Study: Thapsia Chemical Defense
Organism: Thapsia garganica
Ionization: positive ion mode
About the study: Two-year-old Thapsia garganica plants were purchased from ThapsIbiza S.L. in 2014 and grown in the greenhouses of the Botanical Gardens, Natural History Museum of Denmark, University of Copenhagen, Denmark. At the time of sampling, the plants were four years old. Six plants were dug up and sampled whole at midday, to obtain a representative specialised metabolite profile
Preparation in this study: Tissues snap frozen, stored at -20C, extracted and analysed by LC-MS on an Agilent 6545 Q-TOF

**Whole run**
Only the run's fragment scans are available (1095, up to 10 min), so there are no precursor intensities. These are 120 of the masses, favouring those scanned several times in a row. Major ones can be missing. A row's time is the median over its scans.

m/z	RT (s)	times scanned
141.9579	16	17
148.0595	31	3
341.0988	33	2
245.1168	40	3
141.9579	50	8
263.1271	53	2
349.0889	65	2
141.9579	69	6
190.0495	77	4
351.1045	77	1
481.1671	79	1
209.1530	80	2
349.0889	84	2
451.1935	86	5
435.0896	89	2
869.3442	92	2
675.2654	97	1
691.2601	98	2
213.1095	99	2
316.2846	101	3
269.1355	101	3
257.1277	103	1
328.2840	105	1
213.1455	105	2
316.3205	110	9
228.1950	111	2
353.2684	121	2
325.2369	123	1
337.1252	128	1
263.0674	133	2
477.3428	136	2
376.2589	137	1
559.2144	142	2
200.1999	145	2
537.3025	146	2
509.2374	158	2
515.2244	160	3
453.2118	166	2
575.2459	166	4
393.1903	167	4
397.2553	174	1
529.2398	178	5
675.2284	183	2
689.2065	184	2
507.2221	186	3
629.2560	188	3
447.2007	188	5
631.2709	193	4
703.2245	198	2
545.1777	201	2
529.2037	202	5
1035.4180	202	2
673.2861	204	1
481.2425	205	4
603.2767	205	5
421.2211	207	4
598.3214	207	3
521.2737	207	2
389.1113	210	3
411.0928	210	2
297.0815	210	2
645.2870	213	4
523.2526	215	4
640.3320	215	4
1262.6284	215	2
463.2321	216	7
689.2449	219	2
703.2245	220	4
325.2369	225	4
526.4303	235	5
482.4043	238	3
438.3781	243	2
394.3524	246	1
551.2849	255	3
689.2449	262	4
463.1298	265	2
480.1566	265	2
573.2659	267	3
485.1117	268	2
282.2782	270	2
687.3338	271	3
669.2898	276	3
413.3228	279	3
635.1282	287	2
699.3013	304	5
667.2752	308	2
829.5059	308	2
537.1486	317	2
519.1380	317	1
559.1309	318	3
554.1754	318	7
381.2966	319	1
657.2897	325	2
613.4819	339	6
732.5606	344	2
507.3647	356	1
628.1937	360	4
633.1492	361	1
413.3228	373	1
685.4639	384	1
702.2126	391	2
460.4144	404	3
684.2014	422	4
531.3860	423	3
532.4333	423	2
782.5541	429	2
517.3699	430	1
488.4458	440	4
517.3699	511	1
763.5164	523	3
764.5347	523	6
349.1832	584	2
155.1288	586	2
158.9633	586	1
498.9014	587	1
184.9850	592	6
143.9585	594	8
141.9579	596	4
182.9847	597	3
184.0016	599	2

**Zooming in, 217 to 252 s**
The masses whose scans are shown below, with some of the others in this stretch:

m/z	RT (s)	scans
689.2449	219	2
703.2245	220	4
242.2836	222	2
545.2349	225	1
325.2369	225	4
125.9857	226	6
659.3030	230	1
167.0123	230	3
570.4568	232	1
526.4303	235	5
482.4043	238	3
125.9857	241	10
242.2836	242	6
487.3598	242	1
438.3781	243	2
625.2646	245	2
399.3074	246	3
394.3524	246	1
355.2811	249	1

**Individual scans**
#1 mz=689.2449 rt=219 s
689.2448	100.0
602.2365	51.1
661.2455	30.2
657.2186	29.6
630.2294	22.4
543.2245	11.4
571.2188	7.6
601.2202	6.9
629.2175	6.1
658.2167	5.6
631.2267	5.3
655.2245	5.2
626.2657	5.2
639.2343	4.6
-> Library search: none. No confident formula. Neutral losses: CO to 661.2455, CH4O to 657.2186.

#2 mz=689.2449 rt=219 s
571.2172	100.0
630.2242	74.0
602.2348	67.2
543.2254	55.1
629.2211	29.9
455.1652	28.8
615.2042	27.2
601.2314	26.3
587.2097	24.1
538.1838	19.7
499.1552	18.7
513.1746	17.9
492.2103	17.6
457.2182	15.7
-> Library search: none. Candidate ion formulas, none certain: C38H38N2NaO9+ 0.17. Neutral losses: C2H4O2 to 629.2211.

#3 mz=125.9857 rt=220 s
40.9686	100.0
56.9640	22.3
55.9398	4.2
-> Reads as inorganic or metal-containing ion.

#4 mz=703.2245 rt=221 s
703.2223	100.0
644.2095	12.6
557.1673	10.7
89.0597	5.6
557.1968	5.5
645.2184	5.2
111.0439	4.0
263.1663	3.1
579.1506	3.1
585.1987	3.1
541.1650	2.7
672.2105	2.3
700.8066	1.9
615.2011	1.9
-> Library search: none. No confident formula. Neutral losses: C6H10O4 to 557.1673. Fragments with one fitting formula: 89.0597 C4H9O2+. Often a marker: 89.0597 (polyethylene glycol unit); isomers are possible.

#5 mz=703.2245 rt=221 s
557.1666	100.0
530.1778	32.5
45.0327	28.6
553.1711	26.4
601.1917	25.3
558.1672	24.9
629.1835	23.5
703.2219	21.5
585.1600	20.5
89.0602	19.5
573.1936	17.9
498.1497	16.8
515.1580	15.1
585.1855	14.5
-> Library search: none. No confident formula. Neutral losses: C6H10O4 to 557.1666. Fragments with one fitting formula: 89.0602 C4H9O2+, 45.0327 C2H5O+. Often a marker: 89.0602 (polyethylene glycol unit); isomers are possible.

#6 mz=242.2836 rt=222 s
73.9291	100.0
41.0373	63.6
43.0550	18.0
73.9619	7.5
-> Ion formula C16H36N+; adduct and structure open. Much of the strong signal is not assigned to this ion.

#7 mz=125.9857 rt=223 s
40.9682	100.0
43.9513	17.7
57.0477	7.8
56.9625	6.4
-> Reads as inorganic or metal-containing ion.

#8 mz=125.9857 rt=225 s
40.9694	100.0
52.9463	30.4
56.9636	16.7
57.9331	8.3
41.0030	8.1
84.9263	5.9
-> Reads as inorganic or metal-containing ion.

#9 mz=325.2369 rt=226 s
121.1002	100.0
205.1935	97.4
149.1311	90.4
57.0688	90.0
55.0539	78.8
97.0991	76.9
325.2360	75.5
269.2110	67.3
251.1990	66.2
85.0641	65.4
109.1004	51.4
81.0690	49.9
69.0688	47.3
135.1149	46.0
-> Best ion formula, uncertain: C19H33O4+.
Assigned peaks:
55.0539 C4H7+
57.0688 C4H9+
69.0688 C5H9+
81.0690 C6H9+
85.0641 C5H9O+
109.1004 C8H13+
121.1002 C9H13+
149.1311 C11H17+
205.1935 C15H25+
251.1990 C16H27O2+ loss of C3H6O2
269.2110 C16H29O3+ loss of C3H4O
325.2360 precursor

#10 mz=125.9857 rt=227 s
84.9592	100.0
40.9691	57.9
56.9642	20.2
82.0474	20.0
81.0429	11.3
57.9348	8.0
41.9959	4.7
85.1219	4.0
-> Reads as inorganic or metal-containing ion.

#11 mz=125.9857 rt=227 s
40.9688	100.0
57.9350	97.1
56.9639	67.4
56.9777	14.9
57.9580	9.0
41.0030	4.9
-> Reads as inorganic or metal-containing ion.

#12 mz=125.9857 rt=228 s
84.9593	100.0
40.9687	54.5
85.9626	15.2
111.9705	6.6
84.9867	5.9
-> Reads as inorganic or metal-containing ion.

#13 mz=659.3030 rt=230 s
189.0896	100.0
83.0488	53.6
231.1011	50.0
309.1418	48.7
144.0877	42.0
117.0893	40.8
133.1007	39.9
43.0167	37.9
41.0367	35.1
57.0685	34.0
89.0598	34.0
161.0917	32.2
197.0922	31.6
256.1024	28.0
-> C33H48NaO12+; most likely C33H48O12 as [M+Na]+. No structure assigned. A better scan would help confirm this.
Assigned peaks:
43.0167 C2H3O+
83.0488 C5H7O+
89.0598 C4H9O2+
133.1007 C10H13+
189.0896 C12H13O2+
197.0922 C12H14NaO+
231.1011 C14H15O3+
Possible structures for C33H48O12 [M+Na]+ (probability):
CC=C(C)C(=O)OC1C(C)=C2C(C1OC(=O)CCCCCC)C(C)(OC(C)=O)CC(OC(=O)CCC)C1(O)C2OC(=O)C1(C)O (in silico): 8%
CC=C(C)C(=O)OC1C(C)=C2C(C1OC(=O)CCCCCCC)C(C)(OC(C)=O)CC(OC(=O)CC)C1(O)C2OC(=O)C1(C)O: 6%
CC=C(C)C(=O)OC1C(C)=C2C(C1OC(=O)CCCCC)C(C)(OC(C)=O)CC(OC(=O)CCC)C1(O)C2OC2OCOC21C: 4%
none of these: 82%

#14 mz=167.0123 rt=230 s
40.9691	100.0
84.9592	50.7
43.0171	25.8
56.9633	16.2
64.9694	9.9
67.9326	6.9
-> Reads as inorganic or metal-containing ion.

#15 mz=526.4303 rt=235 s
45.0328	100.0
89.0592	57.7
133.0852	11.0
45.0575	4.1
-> C27H60NO8+; most likely C27H56O8 as [M+NH4]+. No structure assigned. Class: Organooxygen compounds.
Assigned peaks:
45.0328 C2H5O+
Possible structures for C27H56O8 [M+NH4]+ (probability):
CCCCCCCCCCCCCOCCOCCOCCOCCOCCOCCOCCO: 12%
none of these: 88%

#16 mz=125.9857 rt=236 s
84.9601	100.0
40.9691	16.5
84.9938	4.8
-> Reads as inorganic or metal-containing ion. A better scan would help confirm this.

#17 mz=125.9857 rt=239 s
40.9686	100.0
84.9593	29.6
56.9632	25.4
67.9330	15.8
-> Reads as inorganic or metal-containing ion.

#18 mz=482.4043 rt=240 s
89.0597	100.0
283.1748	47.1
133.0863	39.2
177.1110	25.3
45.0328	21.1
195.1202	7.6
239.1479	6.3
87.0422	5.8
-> C25H56NO7+; most likely C25H52O7 as [M+NH4]+. No structure assigned. Class: Organooxygen compounds.
Assigned peaks:
45.0328 C2H5O+
239.1479 C10H23O6+
283.1748 C12H27O7+
Possible structures for C25H52O7 [M+NH4]+ (probability):
CCCCCCCCCCCCCOCCOCCOCCOCCOCCOCCO: 15%
CCCCCCCCCCCC(C)OCCOCCOCCOCCOCCOCCO (in silico): 8%
none of these: 77%

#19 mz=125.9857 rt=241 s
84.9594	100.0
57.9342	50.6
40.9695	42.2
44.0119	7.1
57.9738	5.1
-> Reads as inorganic or metal-containing ion. A better scan would help confirm this.

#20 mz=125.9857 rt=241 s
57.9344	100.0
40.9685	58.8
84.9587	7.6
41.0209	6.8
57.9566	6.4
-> Reads as inorganic or metal-containing ion.

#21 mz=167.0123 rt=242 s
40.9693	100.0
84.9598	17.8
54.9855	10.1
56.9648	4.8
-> Reads as inorganic or metal-containing ion.

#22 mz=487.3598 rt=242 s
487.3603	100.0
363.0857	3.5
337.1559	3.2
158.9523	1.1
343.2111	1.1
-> Ion formula C25H52NaO7+; adduct and structure open. Another ion of the same compound would help confirm this.

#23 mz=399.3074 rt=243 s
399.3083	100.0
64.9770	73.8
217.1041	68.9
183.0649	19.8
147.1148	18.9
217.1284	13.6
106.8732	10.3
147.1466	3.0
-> Best ion formula, uncertain: C21H44NaO5+. Another ion of the same compound would help confirm this.

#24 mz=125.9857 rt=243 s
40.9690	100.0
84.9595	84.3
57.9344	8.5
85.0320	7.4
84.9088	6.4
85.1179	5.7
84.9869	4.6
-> Reads as inorganic or metal-containing ion. A better scan would help confirm this.

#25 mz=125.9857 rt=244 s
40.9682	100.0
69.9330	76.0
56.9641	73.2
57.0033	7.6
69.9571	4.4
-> Reads as inorganic or metal-containing ion. A better scan would help confirm this.

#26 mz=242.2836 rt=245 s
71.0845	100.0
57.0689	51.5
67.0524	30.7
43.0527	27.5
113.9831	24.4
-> Ion formula C16H36N+; adduct and structure open. Class: Organonitrogen compounds. A better scan would help confirm this.
Assigned peaks:
57.0689 C4H9+
71.0845 C5H11+

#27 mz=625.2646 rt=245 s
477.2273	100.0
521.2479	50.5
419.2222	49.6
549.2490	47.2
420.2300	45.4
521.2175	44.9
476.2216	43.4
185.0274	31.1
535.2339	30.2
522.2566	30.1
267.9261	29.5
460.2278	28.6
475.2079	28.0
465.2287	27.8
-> Best ion formula, uncertain: C35H37N4O7+. Class: Tetrapyrroles and derivatives.
Assigned peaks:
460.2278 C32H30NO2+
476.2216 C32H30NO3+
521.2175 C31H29N4O4+
535.2339 C32H31N4O4+ loss of C3H6O3
549.2490 C33H33N4O4+ loss of C2H4O3

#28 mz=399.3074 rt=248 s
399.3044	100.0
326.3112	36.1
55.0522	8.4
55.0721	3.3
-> Best ion formula, uncertain: C21H44NaO5+. Another ion of the same compound would help confirm this.

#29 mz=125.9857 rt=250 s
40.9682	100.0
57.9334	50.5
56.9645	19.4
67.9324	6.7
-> Reads as inorganic or metal-containing ion.

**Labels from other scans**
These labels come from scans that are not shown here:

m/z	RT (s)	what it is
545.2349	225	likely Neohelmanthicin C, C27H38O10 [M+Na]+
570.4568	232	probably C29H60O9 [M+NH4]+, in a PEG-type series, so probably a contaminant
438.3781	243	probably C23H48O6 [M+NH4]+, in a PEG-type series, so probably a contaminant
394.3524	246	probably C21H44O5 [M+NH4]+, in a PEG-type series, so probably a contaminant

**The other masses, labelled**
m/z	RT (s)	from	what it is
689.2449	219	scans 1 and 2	unassigned
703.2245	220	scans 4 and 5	unassigned
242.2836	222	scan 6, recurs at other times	probably C16H36N+ (the spectrum may be mixed) (perhaps background, or a peak's tail)
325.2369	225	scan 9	tentatively C19H33O4+
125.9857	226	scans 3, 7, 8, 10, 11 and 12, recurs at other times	probably an inorganic or metal-containing ion (perhaps background, or a peak's tail)
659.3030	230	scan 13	probably C33H48O12 [M+Na]+
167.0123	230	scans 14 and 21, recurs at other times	probably an inorganic or metal-containing ion (perhaps background, or a peak's tail)
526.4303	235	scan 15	probably C27H56O8 [M+NH4]+, in a PEG-type series, so probably a contaminant
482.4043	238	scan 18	probably C25H52O7 [M+NH4]+, in a PEG-type series, so probably a contaminant
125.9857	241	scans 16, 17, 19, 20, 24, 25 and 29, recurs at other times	probably an inorganic or metal-containing ion (perhaps background, or a peak's tail)
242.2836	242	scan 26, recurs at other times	probably C16H36N+ (perhaps background, or a peak's tail)
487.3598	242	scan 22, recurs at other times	probably C25H52NaO7+ (perhaps background, or a peak's tail)
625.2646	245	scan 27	tentatively C35H37N4O7+
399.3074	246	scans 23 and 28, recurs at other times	tentatively C21H44NaO5+ (perhaps background, or a peak's tail)
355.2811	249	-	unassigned